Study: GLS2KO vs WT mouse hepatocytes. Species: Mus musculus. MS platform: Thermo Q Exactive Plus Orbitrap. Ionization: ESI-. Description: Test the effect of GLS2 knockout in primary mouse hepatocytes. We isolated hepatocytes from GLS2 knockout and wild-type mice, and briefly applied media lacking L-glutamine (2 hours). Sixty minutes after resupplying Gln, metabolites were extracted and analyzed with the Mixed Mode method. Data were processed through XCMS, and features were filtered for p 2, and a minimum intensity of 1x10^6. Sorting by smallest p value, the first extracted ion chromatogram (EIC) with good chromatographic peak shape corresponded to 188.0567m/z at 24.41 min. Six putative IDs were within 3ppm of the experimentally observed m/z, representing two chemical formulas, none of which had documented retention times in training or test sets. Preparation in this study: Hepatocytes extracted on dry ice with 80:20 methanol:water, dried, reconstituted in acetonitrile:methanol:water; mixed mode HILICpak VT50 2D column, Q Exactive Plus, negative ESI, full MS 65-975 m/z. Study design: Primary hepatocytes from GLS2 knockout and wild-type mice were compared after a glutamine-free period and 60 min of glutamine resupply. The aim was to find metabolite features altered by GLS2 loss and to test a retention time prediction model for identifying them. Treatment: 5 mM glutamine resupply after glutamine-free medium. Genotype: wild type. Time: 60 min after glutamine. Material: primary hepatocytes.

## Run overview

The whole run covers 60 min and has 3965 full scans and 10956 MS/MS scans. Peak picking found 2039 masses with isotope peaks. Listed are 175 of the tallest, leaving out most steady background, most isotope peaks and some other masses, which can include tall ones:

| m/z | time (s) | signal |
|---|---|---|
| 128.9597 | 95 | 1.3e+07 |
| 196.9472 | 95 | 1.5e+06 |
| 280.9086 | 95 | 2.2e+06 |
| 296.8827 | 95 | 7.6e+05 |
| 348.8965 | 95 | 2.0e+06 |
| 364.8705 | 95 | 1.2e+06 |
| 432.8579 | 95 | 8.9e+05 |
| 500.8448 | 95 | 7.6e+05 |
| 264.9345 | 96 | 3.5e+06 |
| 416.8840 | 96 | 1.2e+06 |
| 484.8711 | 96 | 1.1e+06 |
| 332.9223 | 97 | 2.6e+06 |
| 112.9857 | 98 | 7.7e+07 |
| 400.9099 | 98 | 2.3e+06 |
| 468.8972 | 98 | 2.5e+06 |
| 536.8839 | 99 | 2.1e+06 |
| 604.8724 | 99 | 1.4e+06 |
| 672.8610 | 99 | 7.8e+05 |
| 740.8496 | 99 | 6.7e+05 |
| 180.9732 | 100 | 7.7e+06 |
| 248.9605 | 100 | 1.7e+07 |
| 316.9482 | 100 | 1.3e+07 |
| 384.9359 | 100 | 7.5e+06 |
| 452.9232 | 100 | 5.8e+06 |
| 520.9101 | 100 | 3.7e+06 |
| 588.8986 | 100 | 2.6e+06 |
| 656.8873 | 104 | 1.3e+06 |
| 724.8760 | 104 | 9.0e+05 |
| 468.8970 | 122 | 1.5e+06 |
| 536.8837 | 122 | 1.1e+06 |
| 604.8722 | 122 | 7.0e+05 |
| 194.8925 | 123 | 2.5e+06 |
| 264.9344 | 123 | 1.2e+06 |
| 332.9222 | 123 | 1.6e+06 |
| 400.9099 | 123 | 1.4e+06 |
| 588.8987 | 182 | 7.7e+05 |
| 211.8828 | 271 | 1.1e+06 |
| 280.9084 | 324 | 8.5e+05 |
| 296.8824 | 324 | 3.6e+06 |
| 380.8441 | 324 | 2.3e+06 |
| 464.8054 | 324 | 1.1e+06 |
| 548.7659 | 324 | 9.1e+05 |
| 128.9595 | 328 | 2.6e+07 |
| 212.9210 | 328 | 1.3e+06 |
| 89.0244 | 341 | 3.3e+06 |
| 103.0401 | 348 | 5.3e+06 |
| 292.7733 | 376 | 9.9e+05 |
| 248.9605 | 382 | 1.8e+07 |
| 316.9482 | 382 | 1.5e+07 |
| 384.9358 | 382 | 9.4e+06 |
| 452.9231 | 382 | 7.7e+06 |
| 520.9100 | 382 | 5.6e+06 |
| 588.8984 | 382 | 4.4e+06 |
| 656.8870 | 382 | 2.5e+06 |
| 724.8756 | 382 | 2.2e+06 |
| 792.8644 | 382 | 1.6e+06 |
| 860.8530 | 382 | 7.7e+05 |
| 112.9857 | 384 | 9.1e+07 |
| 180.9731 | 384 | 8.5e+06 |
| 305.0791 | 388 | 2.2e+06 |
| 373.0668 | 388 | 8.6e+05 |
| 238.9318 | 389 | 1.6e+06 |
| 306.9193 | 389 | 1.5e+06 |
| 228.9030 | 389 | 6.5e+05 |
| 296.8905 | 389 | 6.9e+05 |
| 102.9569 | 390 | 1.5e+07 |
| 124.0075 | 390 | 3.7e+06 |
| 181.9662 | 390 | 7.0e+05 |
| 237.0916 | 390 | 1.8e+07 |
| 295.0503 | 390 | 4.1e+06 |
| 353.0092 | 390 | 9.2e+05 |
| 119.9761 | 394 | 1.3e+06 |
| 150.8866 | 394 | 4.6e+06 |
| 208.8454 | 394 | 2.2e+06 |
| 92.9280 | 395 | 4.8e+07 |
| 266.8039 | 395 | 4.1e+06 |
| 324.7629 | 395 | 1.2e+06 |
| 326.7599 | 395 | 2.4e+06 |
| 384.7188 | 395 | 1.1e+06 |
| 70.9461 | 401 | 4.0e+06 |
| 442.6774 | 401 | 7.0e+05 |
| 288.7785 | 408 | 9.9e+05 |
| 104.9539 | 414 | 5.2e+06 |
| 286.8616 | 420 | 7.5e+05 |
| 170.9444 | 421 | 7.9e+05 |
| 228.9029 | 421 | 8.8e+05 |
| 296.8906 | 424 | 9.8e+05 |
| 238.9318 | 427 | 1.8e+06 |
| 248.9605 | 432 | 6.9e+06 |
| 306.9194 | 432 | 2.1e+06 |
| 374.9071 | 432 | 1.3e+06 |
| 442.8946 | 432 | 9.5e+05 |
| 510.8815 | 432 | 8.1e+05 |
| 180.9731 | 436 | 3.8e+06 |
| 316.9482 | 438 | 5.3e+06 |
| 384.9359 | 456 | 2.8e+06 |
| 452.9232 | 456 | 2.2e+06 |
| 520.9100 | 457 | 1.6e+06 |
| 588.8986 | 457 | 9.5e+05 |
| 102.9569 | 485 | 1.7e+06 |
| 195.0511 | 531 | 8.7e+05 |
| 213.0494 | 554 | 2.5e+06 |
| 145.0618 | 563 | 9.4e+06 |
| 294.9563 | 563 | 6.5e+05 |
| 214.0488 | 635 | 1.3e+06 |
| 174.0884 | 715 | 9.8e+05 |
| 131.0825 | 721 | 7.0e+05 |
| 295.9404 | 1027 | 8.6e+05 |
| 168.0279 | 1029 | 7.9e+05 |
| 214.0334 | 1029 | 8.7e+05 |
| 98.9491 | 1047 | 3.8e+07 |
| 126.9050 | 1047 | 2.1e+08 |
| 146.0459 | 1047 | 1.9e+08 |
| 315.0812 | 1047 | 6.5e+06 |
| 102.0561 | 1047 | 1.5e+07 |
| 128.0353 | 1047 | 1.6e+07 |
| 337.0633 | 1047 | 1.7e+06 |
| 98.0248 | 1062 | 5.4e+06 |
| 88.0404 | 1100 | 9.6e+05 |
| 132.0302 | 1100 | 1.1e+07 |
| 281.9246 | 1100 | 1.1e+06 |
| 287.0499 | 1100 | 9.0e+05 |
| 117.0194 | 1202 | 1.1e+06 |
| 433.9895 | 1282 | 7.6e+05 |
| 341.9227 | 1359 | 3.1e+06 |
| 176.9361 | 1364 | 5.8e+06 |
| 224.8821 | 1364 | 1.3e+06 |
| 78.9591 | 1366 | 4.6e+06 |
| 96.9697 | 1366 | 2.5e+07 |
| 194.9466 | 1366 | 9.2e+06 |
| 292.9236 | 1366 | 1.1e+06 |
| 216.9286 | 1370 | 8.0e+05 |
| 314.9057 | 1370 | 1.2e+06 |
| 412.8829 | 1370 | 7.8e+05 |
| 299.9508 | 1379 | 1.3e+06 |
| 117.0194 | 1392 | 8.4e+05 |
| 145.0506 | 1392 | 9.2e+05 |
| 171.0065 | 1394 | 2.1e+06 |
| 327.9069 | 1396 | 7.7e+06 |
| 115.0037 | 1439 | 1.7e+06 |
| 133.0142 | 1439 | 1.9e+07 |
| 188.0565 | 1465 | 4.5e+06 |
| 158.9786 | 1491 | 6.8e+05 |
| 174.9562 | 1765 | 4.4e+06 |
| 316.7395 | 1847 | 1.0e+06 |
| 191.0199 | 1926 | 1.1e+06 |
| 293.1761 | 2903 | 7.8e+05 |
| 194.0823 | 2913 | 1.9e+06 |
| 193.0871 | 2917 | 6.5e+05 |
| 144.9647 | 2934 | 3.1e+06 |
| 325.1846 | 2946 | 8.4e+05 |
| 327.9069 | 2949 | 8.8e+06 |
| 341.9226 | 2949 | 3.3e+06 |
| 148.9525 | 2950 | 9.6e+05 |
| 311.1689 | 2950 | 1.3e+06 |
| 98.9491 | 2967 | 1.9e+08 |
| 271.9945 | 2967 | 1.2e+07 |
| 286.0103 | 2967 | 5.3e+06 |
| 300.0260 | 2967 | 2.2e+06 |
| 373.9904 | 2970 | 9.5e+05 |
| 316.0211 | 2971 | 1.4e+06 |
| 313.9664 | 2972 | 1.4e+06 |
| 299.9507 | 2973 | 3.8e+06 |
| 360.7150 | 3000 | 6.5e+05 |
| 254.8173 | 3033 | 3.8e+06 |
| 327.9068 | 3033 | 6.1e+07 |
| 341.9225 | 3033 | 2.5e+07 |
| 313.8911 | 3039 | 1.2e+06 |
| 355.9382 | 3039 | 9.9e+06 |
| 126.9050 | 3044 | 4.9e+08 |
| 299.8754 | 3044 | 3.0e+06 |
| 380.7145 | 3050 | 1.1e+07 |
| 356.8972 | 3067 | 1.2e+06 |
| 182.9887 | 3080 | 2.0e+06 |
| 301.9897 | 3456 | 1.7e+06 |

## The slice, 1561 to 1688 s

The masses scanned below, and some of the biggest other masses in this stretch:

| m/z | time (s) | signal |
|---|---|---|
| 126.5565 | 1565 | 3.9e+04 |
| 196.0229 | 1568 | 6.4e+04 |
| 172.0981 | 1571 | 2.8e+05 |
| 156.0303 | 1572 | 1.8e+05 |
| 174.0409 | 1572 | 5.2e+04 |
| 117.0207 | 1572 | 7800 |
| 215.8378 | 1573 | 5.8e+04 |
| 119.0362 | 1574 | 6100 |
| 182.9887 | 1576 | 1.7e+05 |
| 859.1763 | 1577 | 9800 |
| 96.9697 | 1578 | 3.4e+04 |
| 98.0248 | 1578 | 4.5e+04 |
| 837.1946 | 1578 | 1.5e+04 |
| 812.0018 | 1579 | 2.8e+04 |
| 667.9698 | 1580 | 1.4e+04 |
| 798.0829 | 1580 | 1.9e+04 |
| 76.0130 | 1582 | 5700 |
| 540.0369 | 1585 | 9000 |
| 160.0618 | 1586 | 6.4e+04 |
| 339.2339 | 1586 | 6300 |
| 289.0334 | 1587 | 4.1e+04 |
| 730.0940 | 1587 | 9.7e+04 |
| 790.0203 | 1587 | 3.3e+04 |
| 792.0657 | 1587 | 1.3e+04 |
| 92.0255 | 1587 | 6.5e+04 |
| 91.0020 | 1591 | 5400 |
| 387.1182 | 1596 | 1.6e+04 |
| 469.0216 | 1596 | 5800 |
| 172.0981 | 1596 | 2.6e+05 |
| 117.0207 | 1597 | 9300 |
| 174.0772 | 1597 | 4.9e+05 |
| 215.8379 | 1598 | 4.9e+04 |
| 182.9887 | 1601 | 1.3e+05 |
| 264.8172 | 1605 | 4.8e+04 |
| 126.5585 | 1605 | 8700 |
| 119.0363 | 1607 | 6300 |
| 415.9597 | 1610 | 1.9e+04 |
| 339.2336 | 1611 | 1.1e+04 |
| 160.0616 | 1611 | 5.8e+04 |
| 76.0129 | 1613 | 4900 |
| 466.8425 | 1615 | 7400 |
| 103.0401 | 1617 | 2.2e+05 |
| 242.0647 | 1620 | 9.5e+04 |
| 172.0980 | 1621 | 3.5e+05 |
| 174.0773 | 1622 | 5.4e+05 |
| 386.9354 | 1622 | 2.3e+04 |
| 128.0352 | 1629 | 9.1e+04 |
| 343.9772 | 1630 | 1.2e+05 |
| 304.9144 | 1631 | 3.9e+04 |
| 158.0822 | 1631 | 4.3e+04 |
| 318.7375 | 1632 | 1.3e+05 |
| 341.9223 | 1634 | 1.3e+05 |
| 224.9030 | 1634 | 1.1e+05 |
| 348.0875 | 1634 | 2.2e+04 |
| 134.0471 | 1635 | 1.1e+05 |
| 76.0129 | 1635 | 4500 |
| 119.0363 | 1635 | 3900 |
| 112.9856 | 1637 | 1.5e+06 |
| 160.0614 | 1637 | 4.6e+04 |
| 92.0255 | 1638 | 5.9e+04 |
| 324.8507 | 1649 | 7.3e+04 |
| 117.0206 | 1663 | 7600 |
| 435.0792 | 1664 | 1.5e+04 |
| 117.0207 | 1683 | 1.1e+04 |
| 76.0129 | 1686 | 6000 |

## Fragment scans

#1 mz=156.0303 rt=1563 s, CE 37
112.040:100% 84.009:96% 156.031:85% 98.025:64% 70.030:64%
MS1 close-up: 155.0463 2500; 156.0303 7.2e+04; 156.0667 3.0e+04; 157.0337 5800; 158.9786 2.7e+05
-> Likely formula C6H7NO4 ([M-H]-, ion C6H6NO4-). (p = 0.90).
Structure candidates for C6H7NO4 [M-H]-, most likely first: 3-(5-oxo-2H-1,2-oxazol-3-yl)propanoic acid, O=C(O)CCc1cc(=O)o[nH]1, p=15%; 2-(2,5-dioxopyrrolidin-1-yl)acetic acid, O=C(O)CN1C(=O)CCC1=O, p=5%; something else, p=80%
Peaks: 70.030: C3H4NO- (C3H2O3 lost); 84.009: C3H2NO2- (C3H4O2 lost); 98.025: C4H4NO2- (C2H2O2 lost); 112.040: C5H6NO2- (CO2 lost); 156.031: C6H6NO4- precursor

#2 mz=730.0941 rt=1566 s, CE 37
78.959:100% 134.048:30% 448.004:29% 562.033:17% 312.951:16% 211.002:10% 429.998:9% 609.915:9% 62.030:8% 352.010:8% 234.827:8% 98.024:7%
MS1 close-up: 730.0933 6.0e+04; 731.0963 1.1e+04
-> Unassigned.

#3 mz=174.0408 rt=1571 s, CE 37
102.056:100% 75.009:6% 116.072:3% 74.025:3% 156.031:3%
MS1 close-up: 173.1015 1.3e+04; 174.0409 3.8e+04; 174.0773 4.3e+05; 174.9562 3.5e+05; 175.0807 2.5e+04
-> The ion is C6H8NO5-. (p = 1.00).
Peaks: 75.009: C2H3O3- (C4H5NO2 lost); 102.056: C4H8NO2- (C2O3 lost)

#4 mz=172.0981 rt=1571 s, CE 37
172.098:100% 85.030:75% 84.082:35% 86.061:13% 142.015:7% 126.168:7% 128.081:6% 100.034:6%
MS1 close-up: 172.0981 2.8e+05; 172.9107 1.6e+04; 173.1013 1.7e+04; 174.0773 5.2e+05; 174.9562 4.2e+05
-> Likely formula C8H15NO3 ([M-H]-, ion C8H14NO3-). (p = 0.97).
Structure candidates for C8H15NO3 [M-H]-, most likely first: CC(C)(C(=O)O)N1CCOCC1, p=32%; something else, p=68%
Peaks: 84.082: C5H10N- (C3H4O3 lost); 85.030: C4H5O2- (C4H9NO lost); 86.061: C4H8NO- (C4H6O2 lost); 172.098: C8H14NO3- precursor

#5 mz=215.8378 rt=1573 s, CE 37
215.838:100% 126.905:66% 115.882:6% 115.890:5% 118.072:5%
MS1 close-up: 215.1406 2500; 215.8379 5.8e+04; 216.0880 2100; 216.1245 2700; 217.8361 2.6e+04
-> Reads as inorganic or metal-containing ion. (p = 0.65)

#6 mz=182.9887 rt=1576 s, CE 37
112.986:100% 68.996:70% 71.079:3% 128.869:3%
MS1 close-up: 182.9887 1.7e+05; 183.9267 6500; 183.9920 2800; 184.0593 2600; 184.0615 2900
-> The ion is C3HF6O2-. (p = 0.95).
Peaks: 68.996: CF3- (C2HF3O2 lost); 112.986: C2F3O2- (CHF3 lost)

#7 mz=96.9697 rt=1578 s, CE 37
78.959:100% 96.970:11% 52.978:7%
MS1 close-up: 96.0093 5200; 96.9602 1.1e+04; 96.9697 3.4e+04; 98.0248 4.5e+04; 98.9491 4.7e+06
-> Ion formula probably CH2ClO3-. This scan alone may not settle the call. (p = 0.81).
Peaks: 78.959: CClO2- (H2O lost); 96.970: CH2ClO3- precursor

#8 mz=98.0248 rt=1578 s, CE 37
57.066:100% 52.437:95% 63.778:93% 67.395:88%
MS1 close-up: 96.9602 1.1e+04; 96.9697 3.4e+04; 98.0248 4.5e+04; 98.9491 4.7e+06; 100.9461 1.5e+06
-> The ion is C4H4NO2-. This scan alone may not settle the call. Some main peaks are unassigned, so the spectrum may be mixed.

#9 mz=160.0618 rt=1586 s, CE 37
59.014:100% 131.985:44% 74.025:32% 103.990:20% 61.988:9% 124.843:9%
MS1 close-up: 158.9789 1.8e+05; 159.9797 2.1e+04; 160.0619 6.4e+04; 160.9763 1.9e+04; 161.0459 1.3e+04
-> The ion is C6H10NO4-. (p = 0.99).
Peaks: 59.014: C2H3O2- (C4H7NO2 lost); 74.025: C2H4NO2- (C4H6O2 lost)

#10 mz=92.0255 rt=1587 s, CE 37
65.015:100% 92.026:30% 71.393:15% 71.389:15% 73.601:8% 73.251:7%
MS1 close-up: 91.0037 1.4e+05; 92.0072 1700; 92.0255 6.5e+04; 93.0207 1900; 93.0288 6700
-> Likely formula C4H3N3 ([M-H]-, ion C4H2N3-). This scan alone may not settle the call. (p = 0.93).
Structure candidates for C4H3N3 [M-H]-, most likely first: 2-(aminomethylidene)propanedinitrile, N#CC(C#N)=CN, p=43%; 2-aminobut-2-enedinitrile, N#CC=C(N)C#N, p=4%; 1H-pyrazole-4-carbonitrile, N#Cc1cn[nH]c1, p=3%; something else, p=50%
Peaks: 65.015: C3HN2- (HCN lost); 92.026: C4H2N3- precursor

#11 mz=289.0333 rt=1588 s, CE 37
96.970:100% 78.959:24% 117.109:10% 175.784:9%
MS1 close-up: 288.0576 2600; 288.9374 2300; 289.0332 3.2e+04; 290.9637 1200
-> Likely formula C7H15O10P ([M-H]-, ion C7H14O10P-). (p = 0.89).
Structure candidates, most likely first: glycero-manno-heptose 7-phosphate, O=P(O)(O)OCC(O)C1OC(O)C(O)C(O)C1O as [M-H]-, p=34%; COC(C(O)C(=O)OP(=O)(O)O)C(O)C(O)CO as [M-H]-, p=7%; Sedoheptulose 7-phosphate, O=C(CO)C(O)C(O)C(O)C(O)COP(=O)(O)O as [M-H]-, p=6%; O=P(O)(O)OCC1OC(O)(CO)C(O)C(O)C1O as [M-H]-, p=6%; Ribulose 5-phosphate, O=C(CO)C(O)C(O)COP(=O)(O)O as [M+CH3COO]-, p=5%; something else, p=42%
Peaks: 78.959: O3P-; 96.970: H2O4P- (C7H12O6 lost)

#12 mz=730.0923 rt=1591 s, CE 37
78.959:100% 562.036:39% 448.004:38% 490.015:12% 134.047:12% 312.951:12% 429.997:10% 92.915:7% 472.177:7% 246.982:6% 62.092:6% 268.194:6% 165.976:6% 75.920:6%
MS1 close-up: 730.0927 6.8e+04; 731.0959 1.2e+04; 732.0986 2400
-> Unknown.

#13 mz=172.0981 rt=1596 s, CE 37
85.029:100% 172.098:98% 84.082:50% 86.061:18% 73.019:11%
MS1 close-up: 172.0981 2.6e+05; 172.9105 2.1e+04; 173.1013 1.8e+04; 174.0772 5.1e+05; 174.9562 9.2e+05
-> Likely formula C8H15NO3 ([M-H]-, ion C8H14NO3-). (p = 0.99).
Structure candidates for C8H15NO3 [M-H]-, most likely first: CC(C)(C(=O)O)N1CCOCC1, p=33%; something else, p=67%
Peaks: 84.082: C5H10N- (C3H4O3 lost); 85.029: C4H5O2- (C4H9NO lost); 86.061: C4H8NO- (C4H6O2 lost); 172.098: C8H14NO3- precursor

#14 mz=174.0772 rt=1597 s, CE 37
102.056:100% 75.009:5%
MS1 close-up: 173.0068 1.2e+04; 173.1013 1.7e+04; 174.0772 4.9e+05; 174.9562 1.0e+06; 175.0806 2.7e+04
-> Likely formula C7H13NO4 ([M-H]-, ion C7H12NO4-). (p = 0.98).
Peaks: 75.009: C2H3O3- (C5H9NO lost); 102.056: C4H8NO2- (C3H4O2 lost)

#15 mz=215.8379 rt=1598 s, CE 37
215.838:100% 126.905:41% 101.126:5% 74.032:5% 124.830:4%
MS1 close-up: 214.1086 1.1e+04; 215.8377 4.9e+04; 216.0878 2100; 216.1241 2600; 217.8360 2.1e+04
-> Reads as inorganic or metal-containing ion. (p = 0.65)

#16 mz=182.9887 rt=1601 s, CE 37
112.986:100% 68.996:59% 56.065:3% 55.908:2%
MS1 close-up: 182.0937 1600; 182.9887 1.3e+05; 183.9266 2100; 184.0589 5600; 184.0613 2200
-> The ion is C3HF6O2-. (p = 0.97).
Peaks: 68.996: CF3- (C2HF3O2 lost); 112.986: C2F3O2- (CHF3 lost)

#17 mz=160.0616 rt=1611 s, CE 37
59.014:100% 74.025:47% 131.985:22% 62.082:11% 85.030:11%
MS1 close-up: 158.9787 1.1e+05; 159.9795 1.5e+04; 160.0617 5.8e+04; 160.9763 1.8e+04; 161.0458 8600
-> The ion is C6H10NO4-. (p = 0.99).
Peaks: 59.014: C2H3O2- (C4H7NO2 lost); 74.025: C2H4NO2- (C4H6O2 lost); 85.030: C4H5O2- (C2H5NO2 lost)

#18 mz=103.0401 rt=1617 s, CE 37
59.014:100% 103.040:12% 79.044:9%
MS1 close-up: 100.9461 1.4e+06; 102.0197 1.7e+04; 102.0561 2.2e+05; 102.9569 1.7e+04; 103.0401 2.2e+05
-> The ion is C4H7O3-. (p = 1.00).
Peaks: 59.014: C2H3O2- (C2H4O lost); 103.040: C4H7O3- precursor

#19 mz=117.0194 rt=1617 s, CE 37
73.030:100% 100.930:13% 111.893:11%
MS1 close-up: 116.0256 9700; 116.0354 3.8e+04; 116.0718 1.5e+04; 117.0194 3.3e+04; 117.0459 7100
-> Likely formula C4H6O4 ([M-H]-, ion C4H5O4-). (p = 0.98).
Structure candidates for C4H6O4 [M-H]-, most likely first: Succinic acid, O=C(O)CCC(=O)O, p=41%; Methylmalonic acid, CC(C(=O)O)C(=O)O, p=5%; something else, p=54%
Peaks: 73.030: C3H5O2- (CO2 lost)

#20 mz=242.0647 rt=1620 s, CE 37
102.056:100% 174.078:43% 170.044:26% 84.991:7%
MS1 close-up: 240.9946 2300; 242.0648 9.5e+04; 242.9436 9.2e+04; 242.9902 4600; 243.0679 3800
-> Likely formula C7H13NO4 ([M-H+HCOONa]-, ion C8H13NNaO6-). (p = 0.92). Likely class: Carboxylic acids and derivatives. This ion alone may not settle the call.
Peaks: 84.991: CH2NaO3- (C7H11NO3 lost); 102.056: C4H8NO2- (C4H5NaO4 lost); 170.044: C5H9NNaO4- (C3H4O2 lost); 174.078: C7H12NO4- (CHNaO2 lost)

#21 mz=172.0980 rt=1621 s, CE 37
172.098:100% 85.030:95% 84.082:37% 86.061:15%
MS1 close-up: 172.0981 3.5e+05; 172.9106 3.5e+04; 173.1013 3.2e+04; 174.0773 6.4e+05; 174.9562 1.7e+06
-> Likely formula C8H15NO3 ([M-H]-, ion C8H14NO3-). (p = 0.99).
Structure candidates for C8H15NO3 [M-H]-, most likely first: CC(C)(C(=O)O)N1CCOCC1, p=33%; something else, p=67%
Peaks: 84.082: C5H10N- (C3H4O3 lost); 85.030: C4H5O2- (C4H9NO lost); 86.061: C4H8NO- (C4H6O2 lost); 172.098: C8H14NO3- precursor

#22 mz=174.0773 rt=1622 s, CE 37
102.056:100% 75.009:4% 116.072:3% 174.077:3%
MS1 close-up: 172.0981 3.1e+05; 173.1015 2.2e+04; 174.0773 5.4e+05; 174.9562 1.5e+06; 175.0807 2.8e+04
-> Likely formula C7H13NO4 ([M-H]-, ion C7H12NO4-). (p = 0.98).
Peaks: 75.009: C2H3O3- (C5H9NO lost); 102.056: C4H8NO2- (C3H4O2 lost); 174.077: C7H12NO4- precursor

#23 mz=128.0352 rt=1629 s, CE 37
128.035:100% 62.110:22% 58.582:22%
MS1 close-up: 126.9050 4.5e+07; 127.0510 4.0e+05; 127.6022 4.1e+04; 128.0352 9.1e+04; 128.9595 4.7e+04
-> Ion formula probably C5H6NO3-. This scan alone may not settle the call.

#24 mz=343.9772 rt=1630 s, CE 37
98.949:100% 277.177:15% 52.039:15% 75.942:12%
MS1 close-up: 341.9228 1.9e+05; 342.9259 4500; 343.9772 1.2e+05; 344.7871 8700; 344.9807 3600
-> Reads as inorganic or metal-containing ion. (p = 0.65)

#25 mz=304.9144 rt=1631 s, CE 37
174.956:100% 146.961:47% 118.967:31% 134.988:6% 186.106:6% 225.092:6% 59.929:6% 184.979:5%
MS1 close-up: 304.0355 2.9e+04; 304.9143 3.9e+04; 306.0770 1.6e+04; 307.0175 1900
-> Reads as inorganic or metal-containing ion. (p = 0.80)

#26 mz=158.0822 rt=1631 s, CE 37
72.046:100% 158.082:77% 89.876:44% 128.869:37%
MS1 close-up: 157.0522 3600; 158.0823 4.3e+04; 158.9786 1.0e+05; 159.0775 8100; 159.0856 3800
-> Likely formula C7H13NO3 ([M-H]-, ion C7H12NO3-). (p = 0.75).
Peaks: 72.046: C3H6NO- (C4H6O2 lost); 158.082: C7H12NO3- precursor

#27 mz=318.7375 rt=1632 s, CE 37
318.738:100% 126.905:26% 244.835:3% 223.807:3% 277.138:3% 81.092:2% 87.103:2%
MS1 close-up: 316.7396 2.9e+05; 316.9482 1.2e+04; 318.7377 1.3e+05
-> Reads as inorganic or metal-containing ion. (p = 0.65)

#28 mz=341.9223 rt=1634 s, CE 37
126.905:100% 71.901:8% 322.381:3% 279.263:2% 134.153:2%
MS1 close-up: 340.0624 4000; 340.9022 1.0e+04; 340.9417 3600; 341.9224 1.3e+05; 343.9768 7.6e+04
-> Reads as inorganic or metal-containing ion. (p = 0.65)

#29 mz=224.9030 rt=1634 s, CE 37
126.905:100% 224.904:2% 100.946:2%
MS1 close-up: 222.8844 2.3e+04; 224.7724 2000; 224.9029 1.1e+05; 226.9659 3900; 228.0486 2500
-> Reads as inorganic or metal-containing ion. (p = 0.65)

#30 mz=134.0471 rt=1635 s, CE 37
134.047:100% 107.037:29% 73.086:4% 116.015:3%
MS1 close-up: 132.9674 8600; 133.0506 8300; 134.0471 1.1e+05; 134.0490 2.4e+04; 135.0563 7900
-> Likely formula C5H5N5 ([M-H]-, ion C5H4N5-). (p = 0.71).
Structure candidates for C5H5N5 [M-H]-, most likely first: Adenine, Nc1nc[nH]c2ncnc1-2, p=39%; something else, p=61%
Peaks: 107.037: C4H3N4- (HCN lost); 134.047: C5H4N5- precursor

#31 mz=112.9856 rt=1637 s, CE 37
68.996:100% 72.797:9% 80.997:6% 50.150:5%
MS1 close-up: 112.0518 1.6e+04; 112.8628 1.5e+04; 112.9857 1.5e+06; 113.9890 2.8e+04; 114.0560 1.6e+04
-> Likely Trifluoroacetic acid, O=C(O)C(F)(F)F (C2HF3O2, [M-H]-). (p = 0.72). Likely class: Carboxylic acids and derivatives.
Structure candidates for C2HF3O2 [M-H]-, most likely first: Trifluoroacetic acid, O=C(O)C(F)(F)F, p=72%; 2,2-difluoro-2-hydroxyacetyl fluoride, O=C(F)C(O)(F)F, p=6%; something else, p=22%
Peaks: 68.996: CF3- (CO2 lost)

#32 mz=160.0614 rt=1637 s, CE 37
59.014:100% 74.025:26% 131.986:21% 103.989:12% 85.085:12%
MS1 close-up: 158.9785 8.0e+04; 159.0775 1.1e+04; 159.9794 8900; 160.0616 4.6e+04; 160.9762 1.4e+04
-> The ion is C6H10NO4-. (p = 0.99).
Peaks: 59.014: C2H3O2- (C4H7NO2 lost); 74.025: C2H4NO2- (C4H6O2 lost)

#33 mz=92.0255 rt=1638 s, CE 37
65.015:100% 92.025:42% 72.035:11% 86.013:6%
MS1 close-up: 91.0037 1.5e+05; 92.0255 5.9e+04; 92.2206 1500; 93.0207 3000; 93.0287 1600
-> Likely formula C4H3N3 ([M-H]-, ion C4H2N3-). (p = 0.93).
Structure candidates for C4H3N3 [M-H]-, most likely first: 2-(aminomethylidene)propanedinitrile, N#CC(C#N)=CN, p=7%; 1H-pyrazole-3-carbonitrile, N#Cc1cc[nH]n1, p=3%; something else, p=90%
Peaks: 65.015: C3HN2- (HCN lost); 92.025: C4H2N3- precursor

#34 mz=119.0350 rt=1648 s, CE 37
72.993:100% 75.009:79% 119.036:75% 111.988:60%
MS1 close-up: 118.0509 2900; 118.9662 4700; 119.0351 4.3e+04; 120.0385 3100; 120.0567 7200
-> The ion is C4H7O4-. (p = 1.00).
Peaks: 72.993: C2HO3- (C2H6O lost); 75.009: C2H3O3- (C2H4O lost); 119.036: C4H7O4- precursor

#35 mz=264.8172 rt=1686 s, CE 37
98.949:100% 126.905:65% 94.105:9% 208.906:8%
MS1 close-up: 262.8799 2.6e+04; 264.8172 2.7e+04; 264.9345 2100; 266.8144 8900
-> Reads as inorganic or metal-containing ion. (p = 0.65)

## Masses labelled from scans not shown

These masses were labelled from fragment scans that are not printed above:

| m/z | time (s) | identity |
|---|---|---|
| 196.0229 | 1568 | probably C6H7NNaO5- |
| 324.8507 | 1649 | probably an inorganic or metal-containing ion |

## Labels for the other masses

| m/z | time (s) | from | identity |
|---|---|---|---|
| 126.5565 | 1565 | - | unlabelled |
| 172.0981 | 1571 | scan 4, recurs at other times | probably C8H15NO3 [M-H]- (perhaps background, or a peak's tail) |
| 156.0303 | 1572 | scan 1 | probably C6H7NO4 [M-H]- |
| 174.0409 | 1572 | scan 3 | C6H8NO5- |
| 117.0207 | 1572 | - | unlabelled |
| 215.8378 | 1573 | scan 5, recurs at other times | probably an inorganic or metal-containing ion (perhaps background, or a peak's tail) |
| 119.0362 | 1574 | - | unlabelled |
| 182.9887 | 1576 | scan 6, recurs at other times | C3HF6O2- (perhaps background, or a peak's tail) |
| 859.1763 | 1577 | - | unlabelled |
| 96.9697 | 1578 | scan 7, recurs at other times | tentatively CH2ClO3- (perhaps background, or a peak's tail) |
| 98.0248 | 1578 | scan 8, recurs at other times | probably C4H4NO2- (the spectrum may be mixed) (perhaps background, or a peak's tail) |
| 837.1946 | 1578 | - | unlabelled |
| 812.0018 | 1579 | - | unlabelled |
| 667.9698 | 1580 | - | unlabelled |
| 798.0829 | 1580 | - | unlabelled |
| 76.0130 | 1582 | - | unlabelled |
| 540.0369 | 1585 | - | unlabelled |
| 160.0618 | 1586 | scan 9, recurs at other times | C6H10NO4- (perhaps background, or a peak's tail) |
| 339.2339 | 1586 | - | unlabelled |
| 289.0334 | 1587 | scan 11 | probably C7H15O10P [M-H]- |
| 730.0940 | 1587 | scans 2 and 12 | unlabelled |
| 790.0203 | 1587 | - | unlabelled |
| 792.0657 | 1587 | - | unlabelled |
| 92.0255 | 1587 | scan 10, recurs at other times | probably C4H3N3 [M-H]- (perhaps background, or a peak's tail) |
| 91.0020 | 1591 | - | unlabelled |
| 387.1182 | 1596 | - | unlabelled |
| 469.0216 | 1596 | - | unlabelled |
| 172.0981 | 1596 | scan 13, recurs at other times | probably C8H15NO3 [M-H]- (perhaps background, or a peak's tail) |
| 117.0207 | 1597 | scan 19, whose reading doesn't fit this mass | unlabelled |
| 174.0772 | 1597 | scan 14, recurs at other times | probably C7H13NO4 [M-H]- (perhaps background, or a peak's tail) |
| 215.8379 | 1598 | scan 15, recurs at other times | probably an inorganic or metal-containing ion (perhaps background, or a peak's tail) |
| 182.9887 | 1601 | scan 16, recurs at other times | C3HF6O2- (perhaps background, or a peak's tail) |
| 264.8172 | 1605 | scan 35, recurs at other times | probably an inorganic or metal-containing ion (perhaps background, or a peak's tail) |
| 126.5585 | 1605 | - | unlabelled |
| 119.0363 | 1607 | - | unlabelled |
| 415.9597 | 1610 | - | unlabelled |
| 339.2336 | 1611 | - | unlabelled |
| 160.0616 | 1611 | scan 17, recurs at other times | C6H10NO4- (perhaps background, or a peak's tail) |
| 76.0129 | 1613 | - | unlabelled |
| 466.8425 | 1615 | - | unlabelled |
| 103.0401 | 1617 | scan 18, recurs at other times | C4H7O3- (perhaps background, or a peak's tail) |
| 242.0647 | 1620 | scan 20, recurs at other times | probably C7H13NO4 [M-H+HCOONa]- (perhaps background, or a peak's tail) |
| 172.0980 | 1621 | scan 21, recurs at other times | probably C8H15NO3 [M-H]- (perhaps background, or a peak's tail) |
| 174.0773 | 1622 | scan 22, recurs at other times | probably C7H13NO4 [M-H]- (perhaps background, or a peak's tail) |
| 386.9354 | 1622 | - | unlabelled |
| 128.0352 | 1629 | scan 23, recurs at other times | tentatively C5H6NO3- (perhaps background, or a peak's tail) |
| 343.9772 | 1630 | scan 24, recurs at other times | probably an inorganic or metal-containing ion (perhaps background, or a peak's tail) |
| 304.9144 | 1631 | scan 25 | probably an inorganic or metal-containing ion |
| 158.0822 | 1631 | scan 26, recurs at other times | probably C7H13NO3 [M-H]- (perhaps background, or a peak's tail) |
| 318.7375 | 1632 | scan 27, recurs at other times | probably an inorganic or metal-containing ion (perhaps background, or a peak's tail) |
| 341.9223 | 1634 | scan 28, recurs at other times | probably an inorganic or metal-containing ion (perhaps background, or a peak's tail) |
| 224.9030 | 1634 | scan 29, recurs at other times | probably an inorganic or metal-containing ion (perhaps background, or a peak's tail) |
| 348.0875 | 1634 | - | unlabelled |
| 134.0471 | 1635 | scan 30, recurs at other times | probably C5H5N5 [M-H]- (perhaps background, or a peak's tail) |
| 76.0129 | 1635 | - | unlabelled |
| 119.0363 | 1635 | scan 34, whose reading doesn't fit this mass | unlabelled |
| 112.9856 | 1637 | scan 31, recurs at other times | likely Trifluoroacetic acid, C2HF3O2 [M-H]-, usually a lab contaminant (perhaps background, or a peak's tail) |
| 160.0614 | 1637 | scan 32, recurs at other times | C6H10NO4- (perhaps background, or a peak's tail) |
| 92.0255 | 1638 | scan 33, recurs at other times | probably C4H3N3 [M-H]- (perhaps background, or a peak's tail) |
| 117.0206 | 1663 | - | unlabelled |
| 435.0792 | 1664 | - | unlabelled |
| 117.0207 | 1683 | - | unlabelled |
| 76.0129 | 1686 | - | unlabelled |